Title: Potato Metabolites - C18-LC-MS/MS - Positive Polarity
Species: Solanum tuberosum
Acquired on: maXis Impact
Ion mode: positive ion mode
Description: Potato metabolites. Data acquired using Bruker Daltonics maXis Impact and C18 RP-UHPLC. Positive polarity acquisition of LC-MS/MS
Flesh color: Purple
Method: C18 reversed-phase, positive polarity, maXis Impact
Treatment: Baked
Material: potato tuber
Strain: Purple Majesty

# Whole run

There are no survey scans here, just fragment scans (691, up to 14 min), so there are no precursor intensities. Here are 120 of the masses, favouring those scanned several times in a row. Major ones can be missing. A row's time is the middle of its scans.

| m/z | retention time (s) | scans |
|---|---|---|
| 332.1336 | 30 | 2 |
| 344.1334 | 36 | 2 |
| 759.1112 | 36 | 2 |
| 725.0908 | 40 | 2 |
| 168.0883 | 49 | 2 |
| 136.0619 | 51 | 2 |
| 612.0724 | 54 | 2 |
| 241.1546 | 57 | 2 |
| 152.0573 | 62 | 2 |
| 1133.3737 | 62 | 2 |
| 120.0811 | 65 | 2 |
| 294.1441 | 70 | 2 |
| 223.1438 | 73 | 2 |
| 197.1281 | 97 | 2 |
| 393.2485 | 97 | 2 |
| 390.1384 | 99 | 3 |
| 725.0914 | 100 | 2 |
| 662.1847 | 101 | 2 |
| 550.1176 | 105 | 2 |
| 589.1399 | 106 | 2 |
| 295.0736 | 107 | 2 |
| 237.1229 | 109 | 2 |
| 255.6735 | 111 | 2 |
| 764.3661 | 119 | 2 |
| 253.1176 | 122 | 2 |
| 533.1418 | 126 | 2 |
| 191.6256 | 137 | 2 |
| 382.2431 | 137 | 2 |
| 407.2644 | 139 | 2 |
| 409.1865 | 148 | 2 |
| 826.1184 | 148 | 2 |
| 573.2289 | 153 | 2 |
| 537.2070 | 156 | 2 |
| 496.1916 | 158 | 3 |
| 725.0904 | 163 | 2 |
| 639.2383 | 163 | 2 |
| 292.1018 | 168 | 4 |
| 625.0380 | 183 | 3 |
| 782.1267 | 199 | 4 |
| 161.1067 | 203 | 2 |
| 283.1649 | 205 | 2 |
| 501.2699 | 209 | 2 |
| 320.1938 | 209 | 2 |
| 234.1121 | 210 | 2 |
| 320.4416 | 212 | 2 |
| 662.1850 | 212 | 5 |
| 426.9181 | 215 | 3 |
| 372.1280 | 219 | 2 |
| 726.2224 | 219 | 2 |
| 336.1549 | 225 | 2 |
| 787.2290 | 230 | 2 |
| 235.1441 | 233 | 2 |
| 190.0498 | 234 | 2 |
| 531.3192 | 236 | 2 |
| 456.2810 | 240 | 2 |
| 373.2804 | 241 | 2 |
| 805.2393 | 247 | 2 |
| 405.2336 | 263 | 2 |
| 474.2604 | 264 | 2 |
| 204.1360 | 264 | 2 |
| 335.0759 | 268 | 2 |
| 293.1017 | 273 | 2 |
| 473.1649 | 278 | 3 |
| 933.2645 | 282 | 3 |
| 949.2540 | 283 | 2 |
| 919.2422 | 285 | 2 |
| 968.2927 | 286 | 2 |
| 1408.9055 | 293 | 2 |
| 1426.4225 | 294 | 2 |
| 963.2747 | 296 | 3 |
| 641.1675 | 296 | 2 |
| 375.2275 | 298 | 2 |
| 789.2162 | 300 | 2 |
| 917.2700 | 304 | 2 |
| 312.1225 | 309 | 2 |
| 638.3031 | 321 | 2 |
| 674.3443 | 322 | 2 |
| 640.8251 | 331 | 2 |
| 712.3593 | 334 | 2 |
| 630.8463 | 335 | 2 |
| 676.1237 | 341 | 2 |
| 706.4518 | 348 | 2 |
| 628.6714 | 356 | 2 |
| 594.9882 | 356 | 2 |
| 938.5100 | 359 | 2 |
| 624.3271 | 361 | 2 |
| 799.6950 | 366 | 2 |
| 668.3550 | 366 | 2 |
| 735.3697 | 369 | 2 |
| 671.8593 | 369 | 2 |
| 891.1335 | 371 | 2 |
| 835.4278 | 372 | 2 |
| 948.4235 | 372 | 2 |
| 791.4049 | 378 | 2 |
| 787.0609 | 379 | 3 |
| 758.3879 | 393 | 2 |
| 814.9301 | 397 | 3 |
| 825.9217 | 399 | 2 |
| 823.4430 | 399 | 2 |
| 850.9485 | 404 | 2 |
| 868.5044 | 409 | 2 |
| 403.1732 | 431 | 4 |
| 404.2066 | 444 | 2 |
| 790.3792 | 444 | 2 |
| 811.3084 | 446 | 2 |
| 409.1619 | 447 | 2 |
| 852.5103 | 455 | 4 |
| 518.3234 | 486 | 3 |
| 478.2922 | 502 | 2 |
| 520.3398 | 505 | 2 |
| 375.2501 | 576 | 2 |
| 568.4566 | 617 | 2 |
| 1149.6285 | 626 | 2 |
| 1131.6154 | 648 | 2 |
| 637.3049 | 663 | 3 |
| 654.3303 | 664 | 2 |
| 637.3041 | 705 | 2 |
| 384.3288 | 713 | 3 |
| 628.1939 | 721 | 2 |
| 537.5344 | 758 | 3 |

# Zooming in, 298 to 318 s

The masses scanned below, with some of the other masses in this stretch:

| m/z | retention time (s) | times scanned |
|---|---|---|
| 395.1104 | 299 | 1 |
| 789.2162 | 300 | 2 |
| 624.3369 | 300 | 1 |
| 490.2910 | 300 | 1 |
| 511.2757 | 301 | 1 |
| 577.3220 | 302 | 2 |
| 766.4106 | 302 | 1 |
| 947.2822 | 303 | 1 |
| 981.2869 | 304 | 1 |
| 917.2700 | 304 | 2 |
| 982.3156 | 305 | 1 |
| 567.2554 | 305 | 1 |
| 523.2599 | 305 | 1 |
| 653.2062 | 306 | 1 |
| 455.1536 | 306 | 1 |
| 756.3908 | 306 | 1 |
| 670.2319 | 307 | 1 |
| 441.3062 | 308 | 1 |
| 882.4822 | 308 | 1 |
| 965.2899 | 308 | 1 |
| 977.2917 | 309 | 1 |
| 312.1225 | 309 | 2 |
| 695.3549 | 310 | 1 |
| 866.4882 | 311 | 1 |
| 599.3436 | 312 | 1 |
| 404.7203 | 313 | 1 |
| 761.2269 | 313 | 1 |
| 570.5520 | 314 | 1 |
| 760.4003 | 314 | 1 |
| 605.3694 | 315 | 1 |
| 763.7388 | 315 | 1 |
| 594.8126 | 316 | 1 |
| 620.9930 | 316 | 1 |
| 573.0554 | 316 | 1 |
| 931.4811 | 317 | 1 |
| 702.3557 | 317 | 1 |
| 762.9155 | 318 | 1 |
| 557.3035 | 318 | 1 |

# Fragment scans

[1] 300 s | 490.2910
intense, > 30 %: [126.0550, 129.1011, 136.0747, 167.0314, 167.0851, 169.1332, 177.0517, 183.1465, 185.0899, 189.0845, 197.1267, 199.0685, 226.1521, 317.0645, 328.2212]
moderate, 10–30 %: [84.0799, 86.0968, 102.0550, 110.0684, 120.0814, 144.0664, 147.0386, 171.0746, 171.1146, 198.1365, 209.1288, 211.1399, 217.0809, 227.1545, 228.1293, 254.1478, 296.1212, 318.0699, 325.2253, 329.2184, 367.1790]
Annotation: By mass alone: 102.0550 C4H8NO2+, 86.0968 C5H12N+, 84.0799 C5H10N+. No formula scored well. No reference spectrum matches.

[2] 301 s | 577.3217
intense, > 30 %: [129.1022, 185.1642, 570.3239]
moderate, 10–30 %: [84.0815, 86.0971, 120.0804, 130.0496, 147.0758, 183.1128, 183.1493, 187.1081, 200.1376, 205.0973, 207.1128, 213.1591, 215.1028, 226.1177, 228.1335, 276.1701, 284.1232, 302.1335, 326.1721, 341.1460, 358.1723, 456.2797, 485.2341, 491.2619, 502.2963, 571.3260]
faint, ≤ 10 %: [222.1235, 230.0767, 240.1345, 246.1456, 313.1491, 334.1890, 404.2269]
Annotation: By mass alone: 147.0758 C5H11N2O3+, 130.0496 C5H8NO3+, 86.0971 C5H12N+, 84.0815 C5H10N+. No formula scored well. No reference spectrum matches.

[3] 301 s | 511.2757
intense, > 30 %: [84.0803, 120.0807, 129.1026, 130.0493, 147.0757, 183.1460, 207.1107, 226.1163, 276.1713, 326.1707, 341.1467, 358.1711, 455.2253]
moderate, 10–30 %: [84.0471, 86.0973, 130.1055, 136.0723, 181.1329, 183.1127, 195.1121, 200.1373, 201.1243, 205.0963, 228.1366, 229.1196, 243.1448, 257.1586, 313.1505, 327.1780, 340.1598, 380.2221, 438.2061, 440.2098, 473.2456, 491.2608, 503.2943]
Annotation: By mass alone: 147.0757 C5H11N2O3+, 86.0973 C5H12N+, 84.0803 C5H10N+. No formula scored well. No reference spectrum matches.

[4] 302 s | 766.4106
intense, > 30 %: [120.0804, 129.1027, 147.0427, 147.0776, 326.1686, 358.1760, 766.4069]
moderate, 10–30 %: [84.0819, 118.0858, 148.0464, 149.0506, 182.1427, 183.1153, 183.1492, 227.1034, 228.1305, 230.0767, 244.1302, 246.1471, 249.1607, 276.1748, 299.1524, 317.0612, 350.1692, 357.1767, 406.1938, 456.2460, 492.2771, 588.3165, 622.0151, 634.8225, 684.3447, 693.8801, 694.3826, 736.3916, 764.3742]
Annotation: By mass alone: 118.0858 C5H12NO2+, 84.0819 C5H10N+. No formula scored well. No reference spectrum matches.

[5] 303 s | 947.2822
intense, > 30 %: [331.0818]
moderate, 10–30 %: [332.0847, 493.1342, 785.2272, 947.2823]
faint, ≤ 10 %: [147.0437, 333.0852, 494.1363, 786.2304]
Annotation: Ion formula C44H51O23+; adduct and structure open. (p = 0.99). Class: Flavonoids.
Assigned peaks: 331.0818: C17H15O7+ | 493.1342: C23H25O12+ | 785.2272: C38H41O18+ | 947.2823: precursor

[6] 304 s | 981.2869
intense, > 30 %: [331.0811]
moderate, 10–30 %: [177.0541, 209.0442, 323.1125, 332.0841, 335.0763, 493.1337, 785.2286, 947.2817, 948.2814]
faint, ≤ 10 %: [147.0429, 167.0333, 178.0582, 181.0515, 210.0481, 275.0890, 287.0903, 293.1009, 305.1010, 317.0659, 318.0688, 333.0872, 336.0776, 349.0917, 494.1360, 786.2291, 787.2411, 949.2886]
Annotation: Ion formula probably C44H53O25+. (p = 0.63).
Assigned peaks: 147.0429: C9H7O2+ | 167.0333: C8H7O4+ | 177.0541: C10H9O3+ | 209.0442: C10H9O5+ | 293.1009: C15H17O6+ | 317.0659: C16H13O7+ | 323.1125: C16H19O7+ | 331.0811: C17H15O7+ | 335.0763: C16H15O8+ | 349.0917: C17H17O8+ | 493.1337: C23H25O12+

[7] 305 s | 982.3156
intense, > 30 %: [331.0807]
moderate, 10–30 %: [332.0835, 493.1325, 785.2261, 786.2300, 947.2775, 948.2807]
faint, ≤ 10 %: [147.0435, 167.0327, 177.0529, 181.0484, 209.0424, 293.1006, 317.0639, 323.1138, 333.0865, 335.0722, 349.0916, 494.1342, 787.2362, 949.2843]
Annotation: Ion formula probably C44H56NO24+. Another ion of the same compound would help confirm this. (p = 0.89).
Assigned peaks: 147.0435: C9H7O2+ | 181.0484: C9H9O4+ | 293.1006: C15H17O6+ | 331.0807: C17H15O7+ | 349.0916: C17H17O8+ | 493.1325: C23H25O12+ | 785.2261: C38H41O18+ | 947.2775: C44H51O23+ (H2O + NH3 lost) | 948.2807: C43H50NO23+

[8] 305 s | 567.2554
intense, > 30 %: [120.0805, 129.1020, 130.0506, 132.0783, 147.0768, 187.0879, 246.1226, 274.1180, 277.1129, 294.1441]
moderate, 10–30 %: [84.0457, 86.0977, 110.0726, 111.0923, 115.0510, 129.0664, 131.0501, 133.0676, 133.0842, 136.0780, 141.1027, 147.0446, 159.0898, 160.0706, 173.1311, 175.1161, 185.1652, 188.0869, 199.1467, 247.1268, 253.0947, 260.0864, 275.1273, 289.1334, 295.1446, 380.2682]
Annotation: Ion formula probably C28H35N6O7+. (p = 0.54).
Assigned peaks: 86.0977: C5H12N+ | 111.0923: C6H11N2+ | 115.0510: C4H7N2O2+ | 129.0664: C5H9N2O2+ | 130.0506: C5H8NO3+ | 131.0501: C9H7O+ | 141.1027: C7H13N2O+ | 147.0446: C9H7O2+ | 147.0768: C5H11N2O3+ | 160.0706: C5H10N3O3+ | 173.1311: C13H17+ | 185.1652: C10H21N2O+ | 187.0879: C11H11N2O+ | 199.1467: C15H19+ | 246.1226: C13H16N3O2+ | 260.0864: C9H14N3O6+ | 274.1180: C14H16N3O3+ | 277.1129: C9H17N4O6+ | 289.1334: C19H17N2O+ | 294.1441: C14H20N3O4+
Possible structures for C28H34N6O7 [M+H]+ (probability): NC(=O)CCC(NC(=O)C(Cc1ccccc1)NC(=O)C(Cc1c[nH]c2ccccc12)NC(=O)C(N)CO)C(=O)O (in silico) (0.06) | NC(=O)CCC(NC(=O)C(CO)NC(=O)C(N)Cc1c[nH]c2ccccc12)C(=O)NC(C=O)Cc1ccc(O)cc1 (0.05) | other (0.89)

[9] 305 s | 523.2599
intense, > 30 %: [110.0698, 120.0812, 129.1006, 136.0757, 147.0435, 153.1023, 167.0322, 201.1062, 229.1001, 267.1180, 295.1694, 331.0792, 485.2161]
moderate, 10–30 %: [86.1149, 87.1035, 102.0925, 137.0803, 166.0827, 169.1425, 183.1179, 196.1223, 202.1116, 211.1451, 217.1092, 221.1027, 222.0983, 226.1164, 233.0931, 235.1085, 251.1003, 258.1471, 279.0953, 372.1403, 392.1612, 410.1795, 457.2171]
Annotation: By mass alone: 102.0925 C5H12NO+. No formula scored well. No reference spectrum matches.

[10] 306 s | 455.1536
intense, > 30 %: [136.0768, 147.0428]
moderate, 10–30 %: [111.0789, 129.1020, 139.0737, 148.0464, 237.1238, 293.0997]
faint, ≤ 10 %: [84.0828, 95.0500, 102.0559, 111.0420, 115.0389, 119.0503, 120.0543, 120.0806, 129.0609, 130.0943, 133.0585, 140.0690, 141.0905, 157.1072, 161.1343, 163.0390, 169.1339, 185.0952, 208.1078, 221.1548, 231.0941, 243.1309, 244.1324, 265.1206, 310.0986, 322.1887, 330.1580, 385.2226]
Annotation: Precursor loses C6H10O5 to 293.0997. By mass alone: 136.0768 C8H10NO+, 115.0389 C5H7O3+, 102.0559 C4H8NO2+, 95.0500 C6H7O+. No formula scored well. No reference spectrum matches.

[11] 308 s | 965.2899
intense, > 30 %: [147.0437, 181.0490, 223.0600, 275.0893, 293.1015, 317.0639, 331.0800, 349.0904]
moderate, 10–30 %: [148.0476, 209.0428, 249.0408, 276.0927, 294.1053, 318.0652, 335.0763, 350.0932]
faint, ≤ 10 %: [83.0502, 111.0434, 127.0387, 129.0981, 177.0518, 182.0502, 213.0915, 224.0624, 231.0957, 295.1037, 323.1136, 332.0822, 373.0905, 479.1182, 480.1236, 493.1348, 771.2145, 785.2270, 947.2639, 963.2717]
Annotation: C44H53O24+; most likely C44H52O24 as [M+H]+. No structure assigned. (p = 0.86).
Assigned peaks: 83.0502: C5H7O+ | 111.0434: C6H7O2+ | 127.0387: C6H7O3+ | 147.0437: C9H7O2+ | 181.0490: C9H9O4+ | 209.0428: C10H9O5+ | 213.0915: C14H13O2+ | 223.0600: C11H11O5+ | 249.0408: C12H9O6+ | 275.0893: C15H15O5+ | 293.1015: C15H17O6+ | 317.0639: C16H13O7+ | 323.1136: C16H19O7+ | 331.0800: C17H15O7+ | 335.0763: C16H15O8+ | 349.0904: C17H17O8+ | 373.0905: C19H17O8+ | 479.1182: C22H23O12+ | 493.1348: C23H25O12+ | 785.2270: C38H41O18+

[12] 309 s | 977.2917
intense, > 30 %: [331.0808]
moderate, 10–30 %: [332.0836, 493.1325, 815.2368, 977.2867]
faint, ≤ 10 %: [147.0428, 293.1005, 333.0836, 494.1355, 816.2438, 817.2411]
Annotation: Tentatively COc1cc(C=CC(=O)OC2C(C)OC(OCC3OC(Oc4cc5c(OC6OC(CO)C(O)C(O)C6O)cc(O)cc5[o+]c4-c4cc(OC)c(O)c(OC)c4)C(O)C(O)C3O)C(O)C2O)ccc1O or a related isomer (C45H53O24, [M]+). (p = 0.52). Class: Flavonoids.
Assigned peaks: 331.0808: C17H15O7+ | 493.1325: C23H25O12+ | 815.2368: C39H43O19+ | 977.2867: precursor

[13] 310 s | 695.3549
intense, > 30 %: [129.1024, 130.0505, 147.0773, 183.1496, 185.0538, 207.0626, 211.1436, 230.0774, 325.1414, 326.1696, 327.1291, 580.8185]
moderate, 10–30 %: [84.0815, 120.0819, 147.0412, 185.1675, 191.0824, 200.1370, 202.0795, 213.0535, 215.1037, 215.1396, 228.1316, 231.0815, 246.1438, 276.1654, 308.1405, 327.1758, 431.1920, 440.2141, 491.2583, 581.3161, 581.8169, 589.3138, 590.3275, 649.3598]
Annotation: By mass alone: 84.0815 C5H10N+. No formula scored well. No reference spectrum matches.

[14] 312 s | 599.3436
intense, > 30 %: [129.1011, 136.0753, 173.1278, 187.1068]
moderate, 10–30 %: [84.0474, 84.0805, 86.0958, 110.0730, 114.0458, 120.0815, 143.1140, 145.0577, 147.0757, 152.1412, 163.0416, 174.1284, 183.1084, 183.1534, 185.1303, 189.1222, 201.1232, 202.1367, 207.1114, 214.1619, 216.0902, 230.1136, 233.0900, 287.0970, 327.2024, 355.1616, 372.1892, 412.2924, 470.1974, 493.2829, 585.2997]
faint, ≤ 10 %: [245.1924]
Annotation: By mass alone: 147.0757 C5H11N2O3+, 86.0958 C5H12N+, 84.0805 C5H10N+. No formula scored well. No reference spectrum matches.

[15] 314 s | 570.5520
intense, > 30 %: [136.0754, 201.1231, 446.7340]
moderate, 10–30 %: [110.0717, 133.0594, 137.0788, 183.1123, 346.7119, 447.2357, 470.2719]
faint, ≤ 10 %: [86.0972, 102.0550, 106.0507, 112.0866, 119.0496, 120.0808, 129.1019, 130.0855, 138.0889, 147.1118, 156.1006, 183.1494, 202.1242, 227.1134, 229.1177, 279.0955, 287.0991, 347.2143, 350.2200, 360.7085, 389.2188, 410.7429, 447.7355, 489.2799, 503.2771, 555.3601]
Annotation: By mass alone: 147.1118 C6H15N2O2+, 102.0550 C4H8NO2+, 86.0972 C5H12N+. No formula scored well. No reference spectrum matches.

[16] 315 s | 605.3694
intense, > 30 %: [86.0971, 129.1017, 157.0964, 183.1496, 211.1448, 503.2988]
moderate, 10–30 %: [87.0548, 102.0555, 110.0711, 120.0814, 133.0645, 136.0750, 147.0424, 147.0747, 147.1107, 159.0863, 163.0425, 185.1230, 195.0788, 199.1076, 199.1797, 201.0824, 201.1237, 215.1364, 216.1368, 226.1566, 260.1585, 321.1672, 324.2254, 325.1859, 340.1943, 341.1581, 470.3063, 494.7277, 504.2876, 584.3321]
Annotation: By mass alone: 102.0555 C4H8NO2+, 87.0548 C3H7N2O+, 86.0971 C5H12N+. No formula scored well. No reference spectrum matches.

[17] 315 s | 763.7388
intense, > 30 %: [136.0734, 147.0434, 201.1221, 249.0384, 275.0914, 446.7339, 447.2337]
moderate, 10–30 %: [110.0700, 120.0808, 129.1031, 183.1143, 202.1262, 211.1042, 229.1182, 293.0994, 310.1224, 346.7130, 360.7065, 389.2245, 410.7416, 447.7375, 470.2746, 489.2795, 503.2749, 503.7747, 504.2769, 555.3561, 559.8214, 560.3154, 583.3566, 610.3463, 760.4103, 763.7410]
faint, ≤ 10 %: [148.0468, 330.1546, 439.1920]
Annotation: No formula scored well. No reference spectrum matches.

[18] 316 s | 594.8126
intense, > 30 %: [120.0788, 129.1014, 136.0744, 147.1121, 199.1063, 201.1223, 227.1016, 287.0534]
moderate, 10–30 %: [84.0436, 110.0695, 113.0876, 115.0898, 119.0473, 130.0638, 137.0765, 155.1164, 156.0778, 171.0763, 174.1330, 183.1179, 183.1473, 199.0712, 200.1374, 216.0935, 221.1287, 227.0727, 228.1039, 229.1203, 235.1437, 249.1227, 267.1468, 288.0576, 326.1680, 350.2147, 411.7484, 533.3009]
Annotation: By mass alone: 147.1121 C6H15N2O2+. No formula scored well. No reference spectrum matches.

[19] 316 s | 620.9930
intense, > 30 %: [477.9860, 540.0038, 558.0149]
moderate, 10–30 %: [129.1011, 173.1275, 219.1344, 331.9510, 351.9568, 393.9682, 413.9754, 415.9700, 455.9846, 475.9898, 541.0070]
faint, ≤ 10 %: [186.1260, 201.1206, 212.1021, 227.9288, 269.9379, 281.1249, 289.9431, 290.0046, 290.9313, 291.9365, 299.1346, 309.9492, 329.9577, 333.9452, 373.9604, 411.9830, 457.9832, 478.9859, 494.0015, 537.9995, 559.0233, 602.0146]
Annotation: Likely inorganic or metal-containing ion. (p = 0.80)

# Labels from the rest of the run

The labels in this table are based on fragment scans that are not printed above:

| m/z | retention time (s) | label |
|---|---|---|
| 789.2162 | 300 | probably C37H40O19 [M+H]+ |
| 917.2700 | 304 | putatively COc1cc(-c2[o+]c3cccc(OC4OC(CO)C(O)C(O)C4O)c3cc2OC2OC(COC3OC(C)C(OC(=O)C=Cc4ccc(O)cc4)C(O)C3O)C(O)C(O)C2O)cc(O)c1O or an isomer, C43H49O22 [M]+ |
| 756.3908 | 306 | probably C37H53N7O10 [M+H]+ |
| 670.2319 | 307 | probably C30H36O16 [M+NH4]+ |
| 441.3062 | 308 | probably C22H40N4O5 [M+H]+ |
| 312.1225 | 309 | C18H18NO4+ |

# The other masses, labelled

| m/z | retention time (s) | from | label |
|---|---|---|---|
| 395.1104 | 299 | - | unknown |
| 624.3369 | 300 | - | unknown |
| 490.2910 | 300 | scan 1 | unknown |
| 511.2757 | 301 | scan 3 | unknown |
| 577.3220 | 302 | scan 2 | unknown |
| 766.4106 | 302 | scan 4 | unknown |
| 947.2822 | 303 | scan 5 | C44H51O23+ |
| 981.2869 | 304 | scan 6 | tentatively C44H53O25+ |
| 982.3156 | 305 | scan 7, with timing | probably [M+NH4]+ of the molecule that gives 965.2899 (C44H52O24) |
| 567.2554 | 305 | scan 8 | tentatively C28H35N6O7+ |
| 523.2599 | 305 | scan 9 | unknown |
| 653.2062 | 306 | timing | probably [M+H]+ of the molecule that gives 670.2319 (C30H36O16) |
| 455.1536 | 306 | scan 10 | unknown |
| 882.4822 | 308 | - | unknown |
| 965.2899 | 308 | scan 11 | probably C44H52O24 [M+H]+ |
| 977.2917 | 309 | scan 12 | tentatively COc1cc(C=CC(=O)OC2C(C)OC(OCC3OC(Oc4cc5c(OC6OC(CO)C(O)C(O)C6O)cc(O)cc5[o+]c4-c4cc(OC)c(O)c(OC)c4)C(O)C(O)C3O)C(O)C2O)ccc1O or an isomer, C45H53O24 [M]+ |
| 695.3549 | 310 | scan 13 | unknown |
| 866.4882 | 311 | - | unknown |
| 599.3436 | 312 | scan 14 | unknown |
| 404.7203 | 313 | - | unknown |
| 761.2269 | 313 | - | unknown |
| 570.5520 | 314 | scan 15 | unknown |
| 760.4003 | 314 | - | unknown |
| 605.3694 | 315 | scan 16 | unknown |
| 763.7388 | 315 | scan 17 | unknown |
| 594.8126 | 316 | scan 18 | unknown |
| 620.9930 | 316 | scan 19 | probably an inorganic or metal-containing ion |
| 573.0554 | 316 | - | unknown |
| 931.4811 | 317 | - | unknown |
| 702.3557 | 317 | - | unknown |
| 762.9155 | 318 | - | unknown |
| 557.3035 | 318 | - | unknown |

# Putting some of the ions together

- At 307 s, 2 masses probably come from one molecule, C30H36O16: 670.2319 [M+NH4]+ and 653.2062 [M+H]+.
- At 308 s, 2 masses probably come from one molecule, C44H52O24: 965.2899 [M+H]+ and 982.3156 [M+NH4]+.